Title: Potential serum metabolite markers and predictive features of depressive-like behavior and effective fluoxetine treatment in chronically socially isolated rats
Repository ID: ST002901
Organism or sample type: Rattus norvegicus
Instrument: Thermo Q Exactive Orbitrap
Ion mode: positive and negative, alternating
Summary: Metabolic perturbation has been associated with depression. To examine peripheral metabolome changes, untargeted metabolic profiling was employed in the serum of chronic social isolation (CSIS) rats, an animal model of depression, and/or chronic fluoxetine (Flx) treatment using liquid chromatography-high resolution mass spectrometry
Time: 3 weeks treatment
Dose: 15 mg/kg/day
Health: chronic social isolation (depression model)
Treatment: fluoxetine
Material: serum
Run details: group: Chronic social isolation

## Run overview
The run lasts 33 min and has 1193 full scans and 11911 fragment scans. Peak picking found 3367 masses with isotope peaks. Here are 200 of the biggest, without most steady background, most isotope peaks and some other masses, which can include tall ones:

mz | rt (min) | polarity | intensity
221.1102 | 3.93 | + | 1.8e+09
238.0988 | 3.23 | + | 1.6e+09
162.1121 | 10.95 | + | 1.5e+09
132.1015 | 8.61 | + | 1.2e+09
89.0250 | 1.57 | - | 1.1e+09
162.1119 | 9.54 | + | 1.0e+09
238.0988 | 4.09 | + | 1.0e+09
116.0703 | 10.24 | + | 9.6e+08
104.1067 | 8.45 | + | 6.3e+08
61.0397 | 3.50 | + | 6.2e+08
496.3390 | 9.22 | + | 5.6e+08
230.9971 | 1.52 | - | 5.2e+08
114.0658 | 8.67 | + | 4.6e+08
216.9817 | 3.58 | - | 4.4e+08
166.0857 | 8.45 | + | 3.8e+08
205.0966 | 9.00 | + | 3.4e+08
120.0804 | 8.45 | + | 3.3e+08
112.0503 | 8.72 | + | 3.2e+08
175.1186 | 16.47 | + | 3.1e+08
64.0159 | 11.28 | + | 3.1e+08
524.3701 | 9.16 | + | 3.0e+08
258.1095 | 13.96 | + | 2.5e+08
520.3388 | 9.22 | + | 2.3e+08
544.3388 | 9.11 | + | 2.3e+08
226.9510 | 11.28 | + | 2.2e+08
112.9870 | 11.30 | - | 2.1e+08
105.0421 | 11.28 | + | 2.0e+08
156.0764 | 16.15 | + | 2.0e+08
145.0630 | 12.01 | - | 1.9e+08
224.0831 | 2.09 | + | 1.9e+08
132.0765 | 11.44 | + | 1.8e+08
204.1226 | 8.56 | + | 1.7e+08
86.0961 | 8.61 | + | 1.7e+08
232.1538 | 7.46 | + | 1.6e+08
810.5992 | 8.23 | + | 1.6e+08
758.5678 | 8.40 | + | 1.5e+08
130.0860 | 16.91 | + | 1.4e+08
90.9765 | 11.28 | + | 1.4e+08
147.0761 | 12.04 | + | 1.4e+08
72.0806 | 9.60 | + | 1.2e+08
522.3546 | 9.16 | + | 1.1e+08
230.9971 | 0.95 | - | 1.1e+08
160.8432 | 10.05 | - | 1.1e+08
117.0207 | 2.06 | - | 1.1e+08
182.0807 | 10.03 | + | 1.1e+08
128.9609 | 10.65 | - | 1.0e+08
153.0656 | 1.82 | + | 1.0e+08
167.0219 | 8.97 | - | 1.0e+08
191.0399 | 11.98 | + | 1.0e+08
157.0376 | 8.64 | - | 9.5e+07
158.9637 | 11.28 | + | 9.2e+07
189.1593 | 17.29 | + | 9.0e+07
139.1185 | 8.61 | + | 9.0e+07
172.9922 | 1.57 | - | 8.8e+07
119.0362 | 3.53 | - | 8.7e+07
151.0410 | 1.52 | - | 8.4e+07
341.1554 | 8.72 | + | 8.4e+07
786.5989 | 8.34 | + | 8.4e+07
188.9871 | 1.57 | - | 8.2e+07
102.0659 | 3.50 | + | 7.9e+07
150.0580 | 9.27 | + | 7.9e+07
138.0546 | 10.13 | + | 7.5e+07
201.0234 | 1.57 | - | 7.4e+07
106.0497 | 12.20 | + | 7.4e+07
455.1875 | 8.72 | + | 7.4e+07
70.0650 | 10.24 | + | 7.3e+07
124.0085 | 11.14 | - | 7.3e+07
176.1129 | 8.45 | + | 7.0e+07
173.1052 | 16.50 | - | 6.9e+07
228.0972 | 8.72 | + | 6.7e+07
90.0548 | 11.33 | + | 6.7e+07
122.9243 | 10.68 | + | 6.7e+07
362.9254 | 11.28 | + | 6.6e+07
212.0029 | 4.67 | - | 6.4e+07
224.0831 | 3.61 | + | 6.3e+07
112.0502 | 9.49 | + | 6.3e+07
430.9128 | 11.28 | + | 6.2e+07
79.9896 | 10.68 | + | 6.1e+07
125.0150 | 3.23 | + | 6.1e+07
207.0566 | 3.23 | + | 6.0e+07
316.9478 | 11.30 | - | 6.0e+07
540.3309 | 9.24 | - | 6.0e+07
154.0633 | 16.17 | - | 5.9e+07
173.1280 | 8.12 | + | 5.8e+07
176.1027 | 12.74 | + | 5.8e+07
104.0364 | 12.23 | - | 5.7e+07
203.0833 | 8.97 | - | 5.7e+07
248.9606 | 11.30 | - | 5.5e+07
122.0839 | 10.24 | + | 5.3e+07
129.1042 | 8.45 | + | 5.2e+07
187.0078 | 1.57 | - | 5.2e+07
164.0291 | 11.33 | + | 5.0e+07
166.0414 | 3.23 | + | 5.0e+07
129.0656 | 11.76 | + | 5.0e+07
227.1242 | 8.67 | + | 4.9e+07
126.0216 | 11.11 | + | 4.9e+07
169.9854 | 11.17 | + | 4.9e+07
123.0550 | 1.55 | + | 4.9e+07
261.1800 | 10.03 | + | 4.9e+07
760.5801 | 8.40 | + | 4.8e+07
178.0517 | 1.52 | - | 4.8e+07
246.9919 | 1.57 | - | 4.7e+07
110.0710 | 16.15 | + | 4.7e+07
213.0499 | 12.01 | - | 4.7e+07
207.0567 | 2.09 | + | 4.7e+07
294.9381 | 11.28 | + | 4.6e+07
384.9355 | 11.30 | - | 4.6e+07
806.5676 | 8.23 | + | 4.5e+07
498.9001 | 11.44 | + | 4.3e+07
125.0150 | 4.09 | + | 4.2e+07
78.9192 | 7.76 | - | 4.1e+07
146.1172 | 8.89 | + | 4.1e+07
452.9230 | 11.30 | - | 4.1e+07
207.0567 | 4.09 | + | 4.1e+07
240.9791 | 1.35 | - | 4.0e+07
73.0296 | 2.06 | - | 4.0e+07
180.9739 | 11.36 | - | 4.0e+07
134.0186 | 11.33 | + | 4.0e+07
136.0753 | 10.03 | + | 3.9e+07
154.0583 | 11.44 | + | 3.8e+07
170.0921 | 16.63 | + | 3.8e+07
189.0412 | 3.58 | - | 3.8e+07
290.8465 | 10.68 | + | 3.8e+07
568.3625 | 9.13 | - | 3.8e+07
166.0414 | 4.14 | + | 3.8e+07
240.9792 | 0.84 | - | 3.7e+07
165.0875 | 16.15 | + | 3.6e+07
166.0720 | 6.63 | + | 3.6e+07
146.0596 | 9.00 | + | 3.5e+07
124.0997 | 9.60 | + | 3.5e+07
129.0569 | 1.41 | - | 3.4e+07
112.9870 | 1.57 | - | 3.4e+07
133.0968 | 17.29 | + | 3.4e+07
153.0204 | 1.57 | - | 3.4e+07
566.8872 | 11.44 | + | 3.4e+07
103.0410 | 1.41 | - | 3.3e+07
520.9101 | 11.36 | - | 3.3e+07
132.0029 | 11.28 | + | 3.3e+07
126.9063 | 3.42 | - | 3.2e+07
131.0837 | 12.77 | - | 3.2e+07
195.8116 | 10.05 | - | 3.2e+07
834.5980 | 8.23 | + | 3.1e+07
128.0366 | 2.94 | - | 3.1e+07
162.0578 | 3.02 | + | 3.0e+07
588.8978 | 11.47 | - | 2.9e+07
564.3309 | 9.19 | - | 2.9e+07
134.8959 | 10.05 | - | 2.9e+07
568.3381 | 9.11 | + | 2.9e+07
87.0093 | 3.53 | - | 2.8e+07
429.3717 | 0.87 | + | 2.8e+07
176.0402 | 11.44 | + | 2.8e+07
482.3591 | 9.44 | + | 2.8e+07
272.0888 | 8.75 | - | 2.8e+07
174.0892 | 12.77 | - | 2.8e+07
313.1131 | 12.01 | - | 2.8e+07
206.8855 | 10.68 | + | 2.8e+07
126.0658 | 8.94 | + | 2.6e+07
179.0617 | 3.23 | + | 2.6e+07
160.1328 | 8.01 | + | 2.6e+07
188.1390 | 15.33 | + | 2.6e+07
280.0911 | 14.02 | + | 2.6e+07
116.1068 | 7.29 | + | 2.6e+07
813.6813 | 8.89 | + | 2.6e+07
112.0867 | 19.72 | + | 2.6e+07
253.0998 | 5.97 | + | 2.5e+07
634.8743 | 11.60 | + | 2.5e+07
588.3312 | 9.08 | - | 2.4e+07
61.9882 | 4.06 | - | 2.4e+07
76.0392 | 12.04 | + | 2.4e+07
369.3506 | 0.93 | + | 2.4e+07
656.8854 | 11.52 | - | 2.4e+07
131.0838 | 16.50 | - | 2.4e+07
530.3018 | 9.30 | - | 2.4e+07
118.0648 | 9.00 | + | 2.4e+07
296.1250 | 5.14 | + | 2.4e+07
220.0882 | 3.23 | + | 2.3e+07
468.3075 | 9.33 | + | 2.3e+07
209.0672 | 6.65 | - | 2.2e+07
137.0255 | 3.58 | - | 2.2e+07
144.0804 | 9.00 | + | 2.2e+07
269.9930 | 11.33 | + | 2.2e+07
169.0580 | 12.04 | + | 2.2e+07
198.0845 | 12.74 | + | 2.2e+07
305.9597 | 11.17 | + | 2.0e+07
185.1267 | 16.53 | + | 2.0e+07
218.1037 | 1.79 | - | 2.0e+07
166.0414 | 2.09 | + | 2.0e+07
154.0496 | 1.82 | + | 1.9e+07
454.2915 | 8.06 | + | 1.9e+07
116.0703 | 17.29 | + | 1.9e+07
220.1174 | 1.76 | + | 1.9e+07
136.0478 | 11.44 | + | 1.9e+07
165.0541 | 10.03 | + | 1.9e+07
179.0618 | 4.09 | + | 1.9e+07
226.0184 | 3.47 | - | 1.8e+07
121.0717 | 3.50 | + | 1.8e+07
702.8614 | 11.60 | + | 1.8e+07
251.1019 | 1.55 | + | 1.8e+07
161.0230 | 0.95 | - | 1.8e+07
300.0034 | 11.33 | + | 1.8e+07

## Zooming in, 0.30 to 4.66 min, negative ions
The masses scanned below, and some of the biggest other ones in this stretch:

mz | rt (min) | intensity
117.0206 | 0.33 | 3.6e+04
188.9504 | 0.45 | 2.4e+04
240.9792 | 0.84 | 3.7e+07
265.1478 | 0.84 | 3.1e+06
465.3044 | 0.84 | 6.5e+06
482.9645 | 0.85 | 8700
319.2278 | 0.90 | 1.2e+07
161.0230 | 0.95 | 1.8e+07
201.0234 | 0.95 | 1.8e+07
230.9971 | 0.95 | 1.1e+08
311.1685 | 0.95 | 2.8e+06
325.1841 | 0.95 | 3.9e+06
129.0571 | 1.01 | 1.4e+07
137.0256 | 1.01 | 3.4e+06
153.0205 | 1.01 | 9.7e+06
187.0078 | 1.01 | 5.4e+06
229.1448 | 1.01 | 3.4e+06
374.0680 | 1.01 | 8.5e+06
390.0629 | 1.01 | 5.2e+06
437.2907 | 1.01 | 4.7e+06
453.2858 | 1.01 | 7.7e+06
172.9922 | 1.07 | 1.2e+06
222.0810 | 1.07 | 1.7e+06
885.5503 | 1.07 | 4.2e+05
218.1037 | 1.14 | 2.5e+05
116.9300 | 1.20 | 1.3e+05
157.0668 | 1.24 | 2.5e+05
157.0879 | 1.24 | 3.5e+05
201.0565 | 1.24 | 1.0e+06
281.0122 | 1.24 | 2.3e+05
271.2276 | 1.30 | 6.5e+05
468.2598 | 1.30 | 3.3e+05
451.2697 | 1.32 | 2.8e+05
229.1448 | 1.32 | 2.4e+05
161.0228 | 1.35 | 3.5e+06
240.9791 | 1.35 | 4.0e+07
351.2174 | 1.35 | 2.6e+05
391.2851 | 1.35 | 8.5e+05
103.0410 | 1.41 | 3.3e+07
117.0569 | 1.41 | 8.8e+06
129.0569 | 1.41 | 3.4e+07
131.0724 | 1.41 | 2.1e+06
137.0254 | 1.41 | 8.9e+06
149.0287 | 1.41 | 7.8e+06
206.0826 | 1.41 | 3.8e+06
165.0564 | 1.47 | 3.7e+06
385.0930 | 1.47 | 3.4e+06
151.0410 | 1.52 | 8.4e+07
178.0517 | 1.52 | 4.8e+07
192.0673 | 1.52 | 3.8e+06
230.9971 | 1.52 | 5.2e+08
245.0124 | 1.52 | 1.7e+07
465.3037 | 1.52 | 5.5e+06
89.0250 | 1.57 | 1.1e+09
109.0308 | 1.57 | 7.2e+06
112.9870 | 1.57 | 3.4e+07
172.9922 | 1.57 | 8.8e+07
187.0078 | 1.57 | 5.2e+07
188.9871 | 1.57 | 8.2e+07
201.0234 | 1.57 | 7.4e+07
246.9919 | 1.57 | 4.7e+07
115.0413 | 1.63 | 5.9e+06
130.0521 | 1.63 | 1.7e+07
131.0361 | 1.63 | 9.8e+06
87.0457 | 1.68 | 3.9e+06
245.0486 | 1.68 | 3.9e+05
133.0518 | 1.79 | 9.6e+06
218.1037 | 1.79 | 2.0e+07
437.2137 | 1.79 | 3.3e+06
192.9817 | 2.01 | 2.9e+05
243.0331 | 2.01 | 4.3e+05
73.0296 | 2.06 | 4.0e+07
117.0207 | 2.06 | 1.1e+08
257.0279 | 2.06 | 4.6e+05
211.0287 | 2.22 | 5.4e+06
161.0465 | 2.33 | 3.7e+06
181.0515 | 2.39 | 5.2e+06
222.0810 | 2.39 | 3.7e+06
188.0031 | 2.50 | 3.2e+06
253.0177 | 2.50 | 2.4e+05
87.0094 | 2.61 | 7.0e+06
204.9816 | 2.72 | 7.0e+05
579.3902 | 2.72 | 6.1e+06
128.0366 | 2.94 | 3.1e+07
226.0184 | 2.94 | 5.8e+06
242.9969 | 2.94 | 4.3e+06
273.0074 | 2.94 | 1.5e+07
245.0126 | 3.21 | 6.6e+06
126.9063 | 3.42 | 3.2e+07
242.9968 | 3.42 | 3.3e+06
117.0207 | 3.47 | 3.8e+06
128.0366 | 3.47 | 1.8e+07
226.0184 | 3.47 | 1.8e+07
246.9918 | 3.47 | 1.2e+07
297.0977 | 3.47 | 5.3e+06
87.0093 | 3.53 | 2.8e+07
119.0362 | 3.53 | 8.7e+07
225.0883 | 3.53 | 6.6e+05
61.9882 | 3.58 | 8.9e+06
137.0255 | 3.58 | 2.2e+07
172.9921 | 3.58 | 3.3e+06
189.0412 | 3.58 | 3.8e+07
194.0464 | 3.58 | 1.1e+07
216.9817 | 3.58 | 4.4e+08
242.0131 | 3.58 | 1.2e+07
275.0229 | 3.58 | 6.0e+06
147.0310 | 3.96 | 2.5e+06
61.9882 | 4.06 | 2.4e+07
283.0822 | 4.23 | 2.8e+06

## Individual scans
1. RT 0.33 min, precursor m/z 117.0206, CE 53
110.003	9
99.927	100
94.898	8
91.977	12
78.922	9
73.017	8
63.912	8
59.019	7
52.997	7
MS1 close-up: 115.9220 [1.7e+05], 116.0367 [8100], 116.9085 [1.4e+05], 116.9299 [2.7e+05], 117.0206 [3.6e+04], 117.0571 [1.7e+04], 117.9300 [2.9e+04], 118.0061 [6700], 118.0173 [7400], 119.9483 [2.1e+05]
Likely inorganic or metal-containing ion. The spectrum may be mixed.

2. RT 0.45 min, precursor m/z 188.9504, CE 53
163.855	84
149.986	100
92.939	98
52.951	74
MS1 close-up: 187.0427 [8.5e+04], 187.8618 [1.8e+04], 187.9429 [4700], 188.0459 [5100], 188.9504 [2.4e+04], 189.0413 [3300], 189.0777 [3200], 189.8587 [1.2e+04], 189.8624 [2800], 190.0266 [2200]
Likely inorganic or metal-containing ion.

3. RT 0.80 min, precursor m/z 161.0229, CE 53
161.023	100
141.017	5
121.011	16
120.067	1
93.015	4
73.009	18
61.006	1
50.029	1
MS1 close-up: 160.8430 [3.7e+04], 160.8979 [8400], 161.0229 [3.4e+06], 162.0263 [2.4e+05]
Ion C7H4F3O-, likely [M-H]- of C7H5F3O; structure open.
Ranked candidates for C7H5F3O [M-H]-:
  4-Trifluoromethylphenol, Oc1ccc(C(F)(F)F)cc1 0.32
  3-(Trifluoromethyl)phenol, Oc1cccc(C(F)(F)F)c1 0.14
  2-(trifluoromethyl)phenol, Oc1ccccc1C(F)(F)F 0.11
  not listed 0.43

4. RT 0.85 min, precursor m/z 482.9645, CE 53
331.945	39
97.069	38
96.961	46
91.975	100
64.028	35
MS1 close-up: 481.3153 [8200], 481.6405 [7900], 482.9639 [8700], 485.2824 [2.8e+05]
Likely inorganic or metal-containing ion.

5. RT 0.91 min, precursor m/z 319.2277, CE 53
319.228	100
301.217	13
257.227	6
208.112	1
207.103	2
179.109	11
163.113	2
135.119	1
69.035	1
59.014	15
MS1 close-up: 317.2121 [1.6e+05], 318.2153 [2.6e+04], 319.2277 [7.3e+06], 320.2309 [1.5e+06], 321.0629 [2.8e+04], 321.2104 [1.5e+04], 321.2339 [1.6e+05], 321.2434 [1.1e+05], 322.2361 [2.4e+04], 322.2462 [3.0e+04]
[M-H]- of FA 20:4;O, C20H32O3; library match, given at the level the spectrum supports. Only the carbons, unsaturation and extra oxygens of the chain are known.
Annotated peaks:
  59.014 C2H3O2-
  69.035 C4H5O-
  135.119 C10H15- (C10H16O3 lost)
  163.113 C11H15O- (C9H16O2 lost)
  179.109 C11H15O2- (C9H16O lost)
  207.103 C12H15O3- (C8H16 lost)
  257.227 C19H29- (CH2O3 lost)
  301.217 C20H29O2- (H2O lost)
  319.228 C20H31O3- (precursor)

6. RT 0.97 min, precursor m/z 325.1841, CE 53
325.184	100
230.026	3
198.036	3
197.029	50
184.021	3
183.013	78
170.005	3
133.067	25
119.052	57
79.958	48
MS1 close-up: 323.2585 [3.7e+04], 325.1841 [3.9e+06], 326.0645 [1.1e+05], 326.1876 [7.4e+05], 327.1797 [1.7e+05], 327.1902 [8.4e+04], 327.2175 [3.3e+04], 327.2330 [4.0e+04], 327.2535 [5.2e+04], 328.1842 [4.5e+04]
Ion C18H29O3S-, likely [M-H]- of C18H30O3S; structure open. Likely class: Benzene and substituted derivatives.
Ranked candidates for C18H30O3S [M-H]-:
  4-dodecan-3-ylbenzenesulfonic acid, CCCCCCCCCC(CC)c1ccc(S(=O)(=O)O)cc1 0.14
  2-dodecan-3-ylbenzenesulfonic acid, CCCCCCCCCC(CC)c1ccccc1S(=O)(=O)O 0.05
  4-dodecan-2-ylbenzenesulfonic acid, CCCCCCCCCCC(C)c1ccc(S(=O)(=O)O)cc1 0.05
  not listed 0.76
Annotated peaks:
  119.052 C8H7O-
  133.067 C9H9O- (C9H20O2S lost)
  183.013 C8H7O3S- (C10H22 lost)
  197.029 C9H9O3S- (C9H20 lost)
  325.184 C18H29O3S- (precursor)

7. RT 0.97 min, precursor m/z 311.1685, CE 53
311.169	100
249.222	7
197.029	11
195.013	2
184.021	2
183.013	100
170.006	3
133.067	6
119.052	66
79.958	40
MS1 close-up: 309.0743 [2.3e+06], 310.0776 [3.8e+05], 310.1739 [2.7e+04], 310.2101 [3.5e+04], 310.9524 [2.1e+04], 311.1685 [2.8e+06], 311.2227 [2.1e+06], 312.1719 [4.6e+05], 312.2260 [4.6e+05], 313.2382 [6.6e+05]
C11-LAS, C17H28O3S, [M-H]-, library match (level 2). SMILES CCCCC(CCCCCC)c1ccc(S(=O)(=O)O)cc1 Branching and double-bond position are not determined by this spectrum.
Annotated peaks:
  119.052 C8H7O- (C9H20O2S lost)
  183.013 C8H7O3S- (C9H20 lost)
  197.029 C9H9O3S- (C8H18 lost)
  311.169 C17H27O3S- (precursor)

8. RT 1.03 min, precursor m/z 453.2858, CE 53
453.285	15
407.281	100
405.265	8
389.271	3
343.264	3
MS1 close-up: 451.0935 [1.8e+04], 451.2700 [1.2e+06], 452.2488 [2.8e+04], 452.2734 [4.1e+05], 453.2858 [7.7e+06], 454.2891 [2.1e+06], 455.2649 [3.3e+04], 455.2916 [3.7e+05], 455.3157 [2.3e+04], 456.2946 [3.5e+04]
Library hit: cholic acid; C24H40O5; [M+HCOO]-; CC(CCC(=O)O)C1CCC2C3C(O)CC4CC(O)CCC4(C)C3CC(O)C12C.
Annotated peaks:
  389.271 C24H37O4- (CH2O2 + H2O lost)
  407.281 C24H39O5- (CH2O2 lost)
  453.285 C25H41O7- (precursor)

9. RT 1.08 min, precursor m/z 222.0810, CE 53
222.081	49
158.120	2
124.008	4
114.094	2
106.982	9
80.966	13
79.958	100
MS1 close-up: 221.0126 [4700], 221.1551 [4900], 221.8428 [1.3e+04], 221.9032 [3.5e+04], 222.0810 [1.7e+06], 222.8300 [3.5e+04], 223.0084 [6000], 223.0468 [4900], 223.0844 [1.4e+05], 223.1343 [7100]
Likely inorganic or metal-containing ion.

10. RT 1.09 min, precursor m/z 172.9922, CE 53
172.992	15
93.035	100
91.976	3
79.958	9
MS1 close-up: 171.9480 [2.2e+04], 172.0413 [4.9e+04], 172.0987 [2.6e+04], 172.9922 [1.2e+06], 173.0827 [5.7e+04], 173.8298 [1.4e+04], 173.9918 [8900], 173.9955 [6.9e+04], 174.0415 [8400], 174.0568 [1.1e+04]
Ion C6H5O4S-, likely [M-H]- of C6H6O4S; structure open.
Ranked candidates for C6H6O4S [M-H]-:
  O-phenolsulfonic acid, O=S(=O)(O)c1ccccc1O 0.20
  Phenylsulfate, O=S(=O)(O)Oc1ccccc1 0.18
  Phenolsulfonic acid, O=S(=O)(O)c1ccc(O)cc1 0.09
  m-Phenolsulfonic acid, O=S(=O)(O)c1cccc(O)c1 0.09
  4-oxocyclohexa-1,5-diene-1-sulfonic acid, O=C1C=CC(S(=O)(=O)O)=CC1 0.08
  not listed 0.36
Annotated peaks:
  93.035 C6H5O- (SO3 lost)
  172.992 C6H5O4S- (precursor)

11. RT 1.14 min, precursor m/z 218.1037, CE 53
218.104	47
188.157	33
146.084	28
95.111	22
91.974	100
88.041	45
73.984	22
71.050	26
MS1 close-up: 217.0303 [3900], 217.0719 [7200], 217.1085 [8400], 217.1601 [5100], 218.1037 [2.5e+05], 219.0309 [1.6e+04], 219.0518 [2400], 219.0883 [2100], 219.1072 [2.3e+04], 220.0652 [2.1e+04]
Tentative composition C9H16NO5-. This scan alone may not settle the call.

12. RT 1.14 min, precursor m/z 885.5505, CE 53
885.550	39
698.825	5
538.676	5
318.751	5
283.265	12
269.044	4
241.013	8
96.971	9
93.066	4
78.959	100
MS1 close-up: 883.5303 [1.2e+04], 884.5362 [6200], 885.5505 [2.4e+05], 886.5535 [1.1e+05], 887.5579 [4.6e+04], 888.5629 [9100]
Probably PI 38:4, C47H83O13P, as [M-H]-.
Annotated peaks:
  78.959 O3P-
  241.013 C6H10O8P-
  269.044 C8H14O8P-
  283.265 C18H35O2-
  885.550 C47H82O13P- (precursor)

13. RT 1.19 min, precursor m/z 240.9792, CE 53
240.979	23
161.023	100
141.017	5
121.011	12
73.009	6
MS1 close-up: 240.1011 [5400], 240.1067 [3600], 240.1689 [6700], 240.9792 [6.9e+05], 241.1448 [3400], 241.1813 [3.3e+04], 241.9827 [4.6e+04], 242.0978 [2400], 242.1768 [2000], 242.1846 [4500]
Ion C7H4F3O4S-, likely [M-H]- of C7H5F3O4S; structure open. Likely class: Organic sulfuric acids and derivatives.
Annotated peaks:
  161.023 C7H4F3O- (SO3 lost)
  240.979 C7H4F3O4S- (precursor)

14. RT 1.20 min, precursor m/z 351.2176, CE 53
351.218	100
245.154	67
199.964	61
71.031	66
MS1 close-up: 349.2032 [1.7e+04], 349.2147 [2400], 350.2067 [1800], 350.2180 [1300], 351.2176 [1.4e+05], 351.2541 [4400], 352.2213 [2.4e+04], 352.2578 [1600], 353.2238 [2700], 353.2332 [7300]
Composition C20H31O5-; not identified further. This scan alone may not settle the call.

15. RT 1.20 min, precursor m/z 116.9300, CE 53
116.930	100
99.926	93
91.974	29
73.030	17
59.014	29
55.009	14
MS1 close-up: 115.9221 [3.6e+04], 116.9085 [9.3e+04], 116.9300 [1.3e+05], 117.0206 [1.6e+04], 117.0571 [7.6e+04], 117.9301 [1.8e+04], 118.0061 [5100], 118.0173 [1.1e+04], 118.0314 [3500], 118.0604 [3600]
Unassigned. The spectrum may be mixed.

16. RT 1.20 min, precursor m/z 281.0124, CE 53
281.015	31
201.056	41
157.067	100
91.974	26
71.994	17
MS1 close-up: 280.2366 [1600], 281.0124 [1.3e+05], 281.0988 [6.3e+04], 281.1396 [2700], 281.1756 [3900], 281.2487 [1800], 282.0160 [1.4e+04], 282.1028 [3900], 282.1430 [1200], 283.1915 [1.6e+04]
Tentative composition C12H9O6S-. This scan alone may not settle the call.
Annotated peaks:
  157.067 C11H9O- (CO5S lost)
  201.056 C12H9O3- (SO3 lost)
  281.015 C12H9O6S- (precursor)

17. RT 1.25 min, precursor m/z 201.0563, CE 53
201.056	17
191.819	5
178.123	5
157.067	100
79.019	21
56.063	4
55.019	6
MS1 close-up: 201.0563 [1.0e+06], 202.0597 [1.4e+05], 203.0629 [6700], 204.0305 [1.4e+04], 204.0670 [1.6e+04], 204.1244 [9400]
Mass differences fit CO2 to 157.067.

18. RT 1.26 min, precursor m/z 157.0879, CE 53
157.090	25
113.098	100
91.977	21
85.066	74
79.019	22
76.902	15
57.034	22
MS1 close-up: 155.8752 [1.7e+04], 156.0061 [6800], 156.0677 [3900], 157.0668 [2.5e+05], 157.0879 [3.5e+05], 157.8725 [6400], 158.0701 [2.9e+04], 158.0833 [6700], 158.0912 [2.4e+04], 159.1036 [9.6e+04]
Tentative composition C8H13O3-.
Ranked candidates for C8H14O3 [M-H]-:
  3-Oxooctanoic acid, CCCCCC(=O)CC(=O)O 0.09
  3-Oxovalproic acid, CCCC(C(=O)O)C(=O)CC 0.04
  not listed 0.87
Annotated peaks:
  57.034 C3H5O- (C5H8O2 lost)
  79.019 C5H3O-
  85.066 C5H9O- (C3H4O2 lost)
  113.098 C7H13O- (CO2 lost)

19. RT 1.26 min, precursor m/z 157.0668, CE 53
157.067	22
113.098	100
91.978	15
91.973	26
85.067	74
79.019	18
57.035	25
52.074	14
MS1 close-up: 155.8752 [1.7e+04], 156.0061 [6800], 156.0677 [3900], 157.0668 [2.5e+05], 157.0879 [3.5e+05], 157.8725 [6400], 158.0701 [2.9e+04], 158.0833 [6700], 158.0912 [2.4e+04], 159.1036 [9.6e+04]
No annotation. The spectrum may be mixed.

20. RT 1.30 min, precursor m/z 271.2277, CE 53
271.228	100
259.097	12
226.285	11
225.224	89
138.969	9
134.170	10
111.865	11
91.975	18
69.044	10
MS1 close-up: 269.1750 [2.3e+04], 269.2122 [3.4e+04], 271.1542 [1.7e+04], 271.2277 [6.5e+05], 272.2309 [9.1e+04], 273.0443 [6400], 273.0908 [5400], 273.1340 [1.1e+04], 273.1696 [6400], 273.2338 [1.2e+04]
Composition C16H31O3-; not identified further. Likely class: Fatty Acyls.
Annotated peaks:
  225.224 C15H29O- (CH2O2 lost)
  271.228 C16H31O3- (precursor)

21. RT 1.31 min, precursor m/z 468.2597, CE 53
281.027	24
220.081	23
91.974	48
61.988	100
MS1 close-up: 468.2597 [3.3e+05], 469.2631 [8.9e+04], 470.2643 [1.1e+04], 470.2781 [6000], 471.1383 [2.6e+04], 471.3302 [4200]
Tentative composition C24H38NO8-.

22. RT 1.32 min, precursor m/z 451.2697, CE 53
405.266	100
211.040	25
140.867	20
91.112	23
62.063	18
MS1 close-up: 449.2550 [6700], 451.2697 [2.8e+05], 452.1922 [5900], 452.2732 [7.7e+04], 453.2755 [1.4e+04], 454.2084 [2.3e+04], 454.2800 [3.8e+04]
Composition C25H39O7-; not identified further.
Annotated peaks:
  211.040 C13H7O3-
  405.266 C24H37O5- (CH2O2 lost)

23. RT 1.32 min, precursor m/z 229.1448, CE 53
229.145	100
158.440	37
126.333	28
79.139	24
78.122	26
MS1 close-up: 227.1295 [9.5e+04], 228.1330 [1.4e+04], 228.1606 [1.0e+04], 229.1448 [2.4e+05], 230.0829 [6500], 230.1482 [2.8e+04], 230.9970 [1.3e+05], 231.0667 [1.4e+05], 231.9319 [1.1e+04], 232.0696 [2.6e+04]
Tentative composition C12H21O4-. This scan alone may not settle the call. Much of the strong signal is not assigned to this ion.

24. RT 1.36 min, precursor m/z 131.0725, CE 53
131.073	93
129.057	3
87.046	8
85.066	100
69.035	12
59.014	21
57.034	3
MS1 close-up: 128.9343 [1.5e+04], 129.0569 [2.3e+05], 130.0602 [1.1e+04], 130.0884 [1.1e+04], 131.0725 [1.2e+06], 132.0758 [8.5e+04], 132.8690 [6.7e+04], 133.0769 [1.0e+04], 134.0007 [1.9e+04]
Mass differences fit CH2O2 to 85.066.

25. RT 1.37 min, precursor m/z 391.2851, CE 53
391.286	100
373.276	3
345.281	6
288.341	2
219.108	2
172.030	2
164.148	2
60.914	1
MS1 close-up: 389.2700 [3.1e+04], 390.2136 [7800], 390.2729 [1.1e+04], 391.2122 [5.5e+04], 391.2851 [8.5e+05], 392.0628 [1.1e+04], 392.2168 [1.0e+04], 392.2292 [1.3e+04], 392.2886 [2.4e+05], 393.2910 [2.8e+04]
Composition C24H39O4-; not identified further.
Annotated peaks:
  345.281 C23H37O2- (CH2O2 lost)
  373.276 C24H37O3- (H2O lost)
  391.286 C24H39O4- (precursor)

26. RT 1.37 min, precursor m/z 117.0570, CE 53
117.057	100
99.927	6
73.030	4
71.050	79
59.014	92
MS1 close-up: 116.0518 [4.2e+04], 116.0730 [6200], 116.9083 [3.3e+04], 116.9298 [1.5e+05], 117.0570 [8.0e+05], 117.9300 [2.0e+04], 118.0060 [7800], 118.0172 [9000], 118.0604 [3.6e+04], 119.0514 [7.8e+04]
Not annotated.

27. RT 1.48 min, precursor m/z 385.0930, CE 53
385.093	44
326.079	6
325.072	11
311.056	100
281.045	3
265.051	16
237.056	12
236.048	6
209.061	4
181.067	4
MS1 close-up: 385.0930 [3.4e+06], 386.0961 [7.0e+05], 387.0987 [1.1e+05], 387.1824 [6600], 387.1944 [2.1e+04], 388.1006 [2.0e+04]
Composition C20H17O8-; not identified further.
Annotated peaks:
  209.061 C14H9O2- (C6H8O6 lost)
  237.056 C15H9O3- (C5H8O5 lost)
  265.051 C16H9O4- (C4H8O4 lost)
  311.056 C17H11O6- (C3H6O2 lost)
  325.072 C18H13O6- (C2H4O2 lost)
  385.093 C20H17O8- (precursor)

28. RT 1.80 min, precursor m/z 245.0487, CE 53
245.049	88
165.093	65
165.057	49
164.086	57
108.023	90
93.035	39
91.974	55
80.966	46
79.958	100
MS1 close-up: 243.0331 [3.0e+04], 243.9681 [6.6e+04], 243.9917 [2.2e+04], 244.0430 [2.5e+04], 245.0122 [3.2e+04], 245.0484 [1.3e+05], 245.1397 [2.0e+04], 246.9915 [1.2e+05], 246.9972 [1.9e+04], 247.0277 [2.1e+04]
Tentative composition C10H13O5S-. This spectrum alone may not be enough to confirm it.
Annotated peaks:
  80.966 HO3S- (C10H12O2 lost)
  93.035 C6H5O- (C4H8O4S lost)
  108.023 C6H4O2-•
  165.093 C10H13O2- (SO3 lost)
  245.049 C10H13O5S- (precursor)

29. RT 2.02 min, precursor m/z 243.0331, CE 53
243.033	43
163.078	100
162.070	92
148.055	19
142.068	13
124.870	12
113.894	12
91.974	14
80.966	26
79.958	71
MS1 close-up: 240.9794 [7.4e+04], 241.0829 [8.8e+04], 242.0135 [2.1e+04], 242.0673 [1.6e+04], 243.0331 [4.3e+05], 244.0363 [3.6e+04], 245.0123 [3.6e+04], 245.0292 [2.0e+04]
Composition C10H11O5S-; not identified further. Likely class: Organic sulfuric acids and derivatives.
Annotated peaks:
  80.966 HO3S- (C10H10O2 lost)
  162.070 C10H10O2-•
  163.078 C10H11O2- (SO3 lost)
  243.033 C10H11O5S- (precursor)

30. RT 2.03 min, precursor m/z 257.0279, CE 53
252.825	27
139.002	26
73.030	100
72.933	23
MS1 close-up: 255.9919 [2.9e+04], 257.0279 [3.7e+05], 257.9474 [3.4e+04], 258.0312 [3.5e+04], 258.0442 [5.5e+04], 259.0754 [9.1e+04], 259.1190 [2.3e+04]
Composition C8H10NaO8-; not identified further. Another ion of the same compound would help confirm this.
Annotated peaks:
  73.030 C3H5O2- (C5H5NaO6 lost)
  139.002 C4H4NaO4- (C4H6O4 lost)

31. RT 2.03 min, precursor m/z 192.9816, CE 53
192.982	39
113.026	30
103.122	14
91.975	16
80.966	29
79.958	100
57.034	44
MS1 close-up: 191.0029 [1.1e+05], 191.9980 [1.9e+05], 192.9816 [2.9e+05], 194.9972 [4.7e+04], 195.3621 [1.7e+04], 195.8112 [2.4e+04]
Ion C5H5O6S-, likely [M-H]- of C5H6O6S; structure open.
Annotated peaks:
  57.034 C3H5O- (C2O5S lost)
  80.966 HO3S- (C5H4O3 lost)
  192.982 C5H5O6S- (precursor)

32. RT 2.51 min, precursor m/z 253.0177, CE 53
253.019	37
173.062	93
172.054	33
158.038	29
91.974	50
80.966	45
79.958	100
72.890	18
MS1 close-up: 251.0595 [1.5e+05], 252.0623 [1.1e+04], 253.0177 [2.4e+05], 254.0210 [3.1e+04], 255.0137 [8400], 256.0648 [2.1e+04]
Ion C11H9O5S-, likely [M-H]- of C11H10O5S; structure open.
Ranked candidates for C11H10O5S [M-H]-:
  Cc1cc(OS(=O)(=O)O)c2ccccc2c1O (in silico) 0.15
  1,4-dihydroxy-3-methylnaphthalene-2-sulfonic acid, Cc1c(S(=O)(=O)O)c(O)c2ccccc2c1O 0.06
  menadione sulfonic acid, CC1(S(=O)(=O)O)CC(=O)c2ccccc2C1=O 0.04
  (4-hydroxy-2-methylnaphthalen-1-yl) hydrogen sulfate, Cc1cc(O)c2ccccc2c1OS(=O)(=O)O (in silico) 0.03
  not listed 0.72
Annotated peaks:
  80.966 HO3S- (C11H8O2 lost)
  158.038 C10H6O2-•
  172.054 C11H8O2-•
  173.062 C11H9O2- (SO3 lost)
  253.019 C11H9O5S- (precursor)

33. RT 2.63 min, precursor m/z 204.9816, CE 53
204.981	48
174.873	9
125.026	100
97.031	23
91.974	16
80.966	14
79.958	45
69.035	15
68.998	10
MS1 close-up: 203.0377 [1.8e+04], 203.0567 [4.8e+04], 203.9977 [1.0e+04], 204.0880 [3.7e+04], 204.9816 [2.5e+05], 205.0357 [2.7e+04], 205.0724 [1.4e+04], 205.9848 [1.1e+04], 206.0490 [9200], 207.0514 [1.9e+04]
Tentative composition C6H5O6S-.
Annotated peaks:
  68.998 C3HO2- (C3H4O4S lost)
  69.035 C4H5O- (C2O5S lost)
  80.966 HO3S- (C6H4O3 lost)
  125.026 C6H5O3- (SO3 lost)
  204.981 C6H5O6S- (precursor)

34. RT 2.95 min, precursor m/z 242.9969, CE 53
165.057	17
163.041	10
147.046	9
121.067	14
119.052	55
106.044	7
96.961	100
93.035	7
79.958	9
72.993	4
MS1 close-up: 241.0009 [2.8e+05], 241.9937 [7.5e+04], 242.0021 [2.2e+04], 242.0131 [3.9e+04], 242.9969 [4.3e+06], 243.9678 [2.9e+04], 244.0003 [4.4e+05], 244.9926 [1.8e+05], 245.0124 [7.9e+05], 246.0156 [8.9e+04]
Ion C9H7O6S-, likely [M-H]- of C9H8O6S; structure open.
Ranked candidates for C9H8O6S [M-H]-:
  sulfo (E)-3-(2-hydroxyphenyl)prop-2-enoate, O=C(C=Cc1ccccc1O)OS(=O)(=O)O 0.18
  3-phenyl-2-sulfooxyprop-2-enoic acid, O=C(O)C(=Cc1ccccc1)OS(=O)(=O)O 0.10
  sulfo (E)-3-(4-hydroxyphenyl)prop-2-enoate, O=C(C=Cc1ccc(O)cc1)OS(=O)(=O)O (in silico) 0.06
  3-Hydroxycinnamate sulfate, O=C(O)C=Cc1cccc(OS(=O)(=O)O)c1 0.04
  3-(2-sulfooxyphenyl)prop-2-enoic acid, O=C(O)C=Cc1ccccc1OS(=O)(=O)O 0.03
  not listed 0.59
Annotated peaks:
  72.993 C2HO3- (C7H6O3S lost)
  93.035 C6H5O- (C3H2O5S lost)
  96.961 HO4S- (C9H6O2 lost)
  119.052 C8H7O- (CO5S lost)
  147.046 C9H7O2- (O4S lost)
  163.041 C9H7O3- (SO3 lost)

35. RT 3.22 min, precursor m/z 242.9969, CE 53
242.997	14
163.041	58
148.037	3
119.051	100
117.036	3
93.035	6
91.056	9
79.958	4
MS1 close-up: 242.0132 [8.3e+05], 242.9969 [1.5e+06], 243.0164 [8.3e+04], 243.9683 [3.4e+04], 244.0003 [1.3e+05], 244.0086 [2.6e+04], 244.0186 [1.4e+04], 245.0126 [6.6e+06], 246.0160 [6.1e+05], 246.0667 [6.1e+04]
Ion C9H7O6S-, likely [M-H]- of C9H8O6S; structure open. Likely class: Cinnamic acids and derivatives.
Ranked candidates for C9H8O6S [M-H]-:
  4-Hydroxycinnamic acid sulfate, O=C(O)C=Cc1ccc(OS(=O)(=O)O)cc1 0.20
  3-(2-sulfooxyphenyl)prop-2-enoic acid, O=C(O)C=Cc1ccccc1OS(=O)(=O)O 0.08
  3-Hydroxycinnamate sulfate, O=C(O)C=Cc1cccc(OS(=O)(=O)O)c1 0.03
  not listed 0.69
Annotated peaks:
  91.056 C7H7- (C2O6S lost)
  93.035 C6H5O- (C3H2O5S lost)
  119.051 C8H7O- (CO5S lost)
  163.041 C9H7O3- (SO3 lost)
  242.997 C9H7O6S- (precursor)

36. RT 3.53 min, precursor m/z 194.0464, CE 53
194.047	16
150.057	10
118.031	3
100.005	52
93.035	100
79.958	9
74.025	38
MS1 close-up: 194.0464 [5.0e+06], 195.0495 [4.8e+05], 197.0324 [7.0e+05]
Composition C9H8NO4-; not identified further. Likely class: Carboxylic acids and derivatives.
Annotated peaks:
  74.025 C2H4NO2- (C7H4O2 lost)
  93.035 C6H5O- (C3H3NO3 lost)
  100.005 C3H2NO3- (C6H6O lost)
  150.057 C8H8NO2- (CO2 lost)
  194.047 C9H8NO4- (precursor)

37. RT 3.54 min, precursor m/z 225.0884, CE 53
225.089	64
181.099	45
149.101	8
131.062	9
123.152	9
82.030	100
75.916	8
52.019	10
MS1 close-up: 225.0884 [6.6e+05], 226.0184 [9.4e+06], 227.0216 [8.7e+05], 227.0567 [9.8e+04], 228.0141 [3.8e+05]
Ion C10H13N2O4-, likely [M-H]- of C10H14N2O4; structure open.
Ranked candidates for C10H14N2O4 [M-H]-:
  PyroGlu-Pro, O=C1CCC(C(=O)N2CCCC2C(=O)O)N1 0.45
  O=C(O)C1CCC(=O)N1C(=O)C1CCCN1 0.09
  CC1NC(C(=O)N2CCCC2C(=O)O)=CO1 0.05
  Cc1ocnc1C(=O)NC(C(=O)O)C(C)C 0.04
  Cc1coc(C(=O)NC(C(=O)O)C(C)C)n1 0.04
  not listed 0.33
Annotated peaks:
  52.019 C3H2N- (C7H11NO4 lost)
  82.030 C4H4NO- (C6H9NO3 lost)
  131.062 C8H7N2- (C2H6O4 lost)
  181.099 C9H13N2O2- (CO2 lost)
  225.089 C10H13N2O4- (precursor)

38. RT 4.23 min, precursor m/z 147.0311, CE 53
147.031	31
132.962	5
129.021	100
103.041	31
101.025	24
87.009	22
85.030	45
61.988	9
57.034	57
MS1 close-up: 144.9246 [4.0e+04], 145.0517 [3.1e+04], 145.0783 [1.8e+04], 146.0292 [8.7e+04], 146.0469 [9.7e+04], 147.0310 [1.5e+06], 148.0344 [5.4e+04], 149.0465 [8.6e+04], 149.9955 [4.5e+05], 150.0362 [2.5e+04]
Composition C5H7O5-; not identified further.
Annotated peaks:
  57.034 C3H5O- (C2H2O4 lost)
  85.030 C4H5O2- (CH2O3 lost)
  87.009 C3H3O3- (C2H4O2 lost)
  101.025 C4H5O3- (CH2O2 lost)
  103.041 C4H7O3- (CO2 lost)
  129.021 C5H5O4- (H2O lost)
  147.031 C5H7O5- (precursor)

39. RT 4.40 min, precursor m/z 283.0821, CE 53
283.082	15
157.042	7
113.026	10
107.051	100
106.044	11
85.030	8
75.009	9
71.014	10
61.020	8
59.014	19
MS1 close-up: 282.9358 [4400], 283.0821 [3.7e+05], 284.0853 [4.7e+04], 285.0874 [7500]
Ion C13H15O7-, likely [M-H]- of C13H16O7; structure open.
Annotated peaks:
  59.014 C2H3O2-
  71.014 C3H3O2-
  75.009 C2H3O3-
  85.030 C4H5O2- (C9H10O5 lost)
  106.044 C7H6O-•
  107.051 C7H7O- (C6H8O6 lost)
  283.082 C13H15O7- (precursor)

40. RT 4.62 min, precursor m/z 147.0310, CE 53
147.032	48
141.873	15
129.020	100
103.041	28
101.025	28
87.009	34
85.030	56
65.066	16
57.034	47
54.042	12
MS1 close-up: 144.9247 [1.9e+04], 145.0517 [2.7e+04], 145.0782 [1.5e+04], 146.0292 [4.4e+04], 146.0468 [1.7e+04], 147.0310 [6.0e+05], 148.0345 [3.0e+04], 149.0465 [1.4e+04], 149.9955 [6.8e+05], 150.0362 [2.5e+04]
Composition C5H7O5-; not identified further.
Annotated peaks:
  57.034 C3H5O- (C2H2O4 lost)
  85.030 C4H5O2- (CH2O3 lost)
  87.009 C3H3O3- (C2H4O2 lost)
  101.025 C4H5O3- (CH2O2 lost)
  103.041 C4H7O3- (CO2 lost)
  129.020 C5H5O4- (H2O lost)
  147.032 C5H7O5- (precursor)

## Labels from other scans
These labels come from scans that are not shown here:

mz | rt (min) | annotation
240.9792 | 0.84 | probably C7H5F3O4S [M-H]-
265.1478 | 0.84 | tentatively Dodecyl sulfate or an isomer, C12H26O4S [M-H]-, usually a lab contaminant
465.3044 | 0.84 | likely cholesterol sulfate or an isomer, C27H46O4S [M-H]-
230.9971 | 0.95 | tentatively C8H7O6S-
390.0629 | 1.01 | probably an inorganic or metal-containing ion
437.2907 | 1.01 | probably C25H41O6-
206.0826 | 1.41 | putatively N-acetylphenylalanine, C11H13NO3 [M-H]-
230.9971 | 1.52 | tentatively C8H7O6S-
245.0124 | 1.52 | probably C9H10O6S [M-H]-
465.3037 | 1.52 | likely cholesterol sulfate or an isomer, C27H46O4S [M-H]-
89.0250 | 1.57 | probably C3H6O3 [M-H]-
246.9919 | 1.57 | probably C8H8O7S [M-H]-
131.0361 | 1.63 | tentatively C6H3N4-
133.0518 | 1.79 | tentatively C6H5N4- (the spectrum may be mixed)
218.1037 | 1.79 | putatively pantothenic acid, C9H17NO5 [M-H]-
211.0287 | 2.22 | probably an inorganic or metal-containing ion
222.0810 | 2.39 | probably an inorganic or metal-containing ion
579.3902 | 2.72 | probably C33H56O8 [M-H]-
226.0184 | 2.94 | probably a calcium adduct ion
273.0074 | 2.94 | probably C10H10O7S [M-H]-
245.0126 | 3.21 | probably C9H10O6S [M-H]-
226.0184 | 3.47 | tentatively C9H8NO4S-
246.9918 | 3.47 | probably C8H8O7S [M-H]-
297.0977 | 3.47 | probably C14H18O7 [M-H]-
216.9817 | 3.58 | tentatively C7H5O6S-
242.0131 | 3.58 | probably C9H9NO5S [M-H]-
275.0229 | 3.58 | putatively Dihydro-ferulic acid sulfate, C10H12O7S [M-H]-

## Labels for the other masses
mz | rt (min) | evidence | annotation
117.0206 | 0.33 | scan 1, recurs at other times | probably an inorganic or metal-containing ion (perhaps background, or a peak's tail)
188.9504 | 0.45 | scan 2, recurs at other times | probably an inorganic or metal-containing ion (perhaps background, or a peak's tail)
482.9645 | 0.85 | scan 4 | probably an inorganic or metal-containing ion
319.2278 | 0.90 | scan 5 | putatively FA 20:4;O, C20H32O3 [M-H]-
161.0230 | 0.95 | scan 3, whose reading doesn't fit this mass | no label
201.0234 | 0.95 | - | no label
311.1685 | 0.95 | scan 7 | putatively C11-LAS or an isomer, C17H28O3S [M-H]-, usually a lab contaminant
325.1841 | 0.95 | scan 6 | probably C18H30O3S [M-H]-
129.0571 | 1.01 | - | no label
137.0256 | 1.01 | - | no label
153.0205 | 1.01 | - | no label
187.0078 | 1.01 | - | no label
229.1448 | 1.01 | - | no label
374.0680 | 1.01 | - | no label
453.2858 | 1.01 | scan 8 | putatively cholic acid, C24H40O5 [M+HCOO]-
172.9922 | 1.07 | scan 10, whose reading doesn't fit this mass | no label
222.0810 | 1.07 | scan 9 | probably an inorganic or metal-containing ion
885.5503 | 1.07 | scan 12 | likely PI 38:4, C47H83O13P [M-H]-
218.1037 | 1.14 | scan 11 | tentatively C9H16NO5-
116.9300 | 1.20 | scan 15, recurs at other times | no label (perhaps background, or a peak's tail)
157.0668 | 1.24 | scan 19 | no label
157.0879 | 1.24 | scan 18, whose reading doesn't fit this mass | no label
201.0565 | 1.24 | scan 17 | no label
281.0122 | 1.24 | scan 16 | tentatively C12H9O6S-
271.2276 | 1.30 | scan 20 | C16H31O3-
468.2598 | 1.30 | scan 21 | tentatively C24H38NO8-
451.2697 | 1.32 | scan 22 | C25H39O7-
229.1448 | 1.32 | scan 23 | tentatively C12H21O4- (the spectrum may be mixed)
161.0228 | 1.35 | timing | probably an in-source fragment of the molecule that gives 240.9791 (C7H5F3O4S)
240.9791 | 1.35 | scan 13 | probably C7H5F3O4S [M-H]-
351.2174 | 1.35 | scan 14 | probably C20H31O5-
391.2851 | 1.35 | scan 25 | C24H39O4-
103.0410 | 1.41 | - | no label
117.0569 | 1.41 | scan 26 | no label
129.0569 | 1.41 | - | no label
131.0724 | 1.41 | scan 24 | no label
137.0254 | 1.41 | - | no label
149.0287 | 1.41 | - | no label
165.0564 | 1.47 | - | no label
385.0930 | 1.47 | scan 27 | C20H17O8-
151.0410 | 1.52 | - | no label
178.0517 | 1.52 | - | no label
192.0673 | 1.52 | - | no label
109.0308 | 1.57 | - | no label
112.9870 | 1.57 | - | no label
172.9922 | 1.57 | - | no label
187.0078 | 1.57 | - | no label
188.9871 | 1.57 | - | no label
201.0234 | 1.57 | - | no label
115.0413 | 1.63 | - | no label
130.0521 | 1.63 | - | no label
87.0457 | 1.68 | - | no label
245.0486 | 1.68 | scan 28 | tentatively C10H13O5S-
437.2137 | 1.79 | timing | probably [2M-H]- of the molecule that gives 218.1037 (putatively pantothenic acid)
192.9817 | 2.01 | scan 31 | probably C5H6O6S [M-H]-
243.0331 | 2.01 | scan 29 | C10H11O5S-
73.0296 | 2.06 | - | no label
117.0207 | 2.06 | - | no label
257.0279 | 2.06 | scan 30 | probably C8H10NaO8-
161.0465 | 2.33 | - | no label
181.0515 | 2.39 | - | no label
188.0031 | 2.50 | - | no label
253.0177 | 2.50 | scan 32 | probably C11H10O5S [M-H]-
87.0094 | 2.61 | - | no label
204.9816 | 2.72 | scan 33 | tentatively C6H5O6S-
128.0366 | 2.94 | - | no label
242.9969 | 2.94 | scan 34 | probably C9H8O6S [M-H]-
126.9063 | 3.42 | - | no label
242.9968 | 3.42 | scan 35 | probably C9H8O6S [M-H]-
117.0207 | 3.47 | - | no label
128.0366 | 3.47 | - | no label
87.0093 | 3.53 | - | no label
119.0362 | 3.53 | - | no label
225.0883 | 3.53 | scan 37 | probably C10H14N2O4 [M-H]-
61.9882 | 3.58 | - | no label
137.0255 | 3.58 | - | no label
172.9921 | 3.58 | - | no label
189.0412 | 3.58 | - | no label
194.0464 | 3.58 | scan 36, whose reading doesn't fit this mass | no label
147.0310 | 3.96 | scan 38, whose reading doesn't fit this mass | no label
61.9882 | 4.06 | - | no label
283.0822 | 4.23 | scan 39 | probably C13H16O7 [M-H]-

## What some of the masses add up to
- At 1.35 min, 2 masses probably come from one molecule, C7H5F3O4S: 240.9791 [M-H]- and 161.0228 fragment.
- At 1.79 min, 2 masses probably come from one molecule, putatively pantothenic acid (C9H17NO5): 218.1037 [M-H]- and 437.2137 [2M-H]-.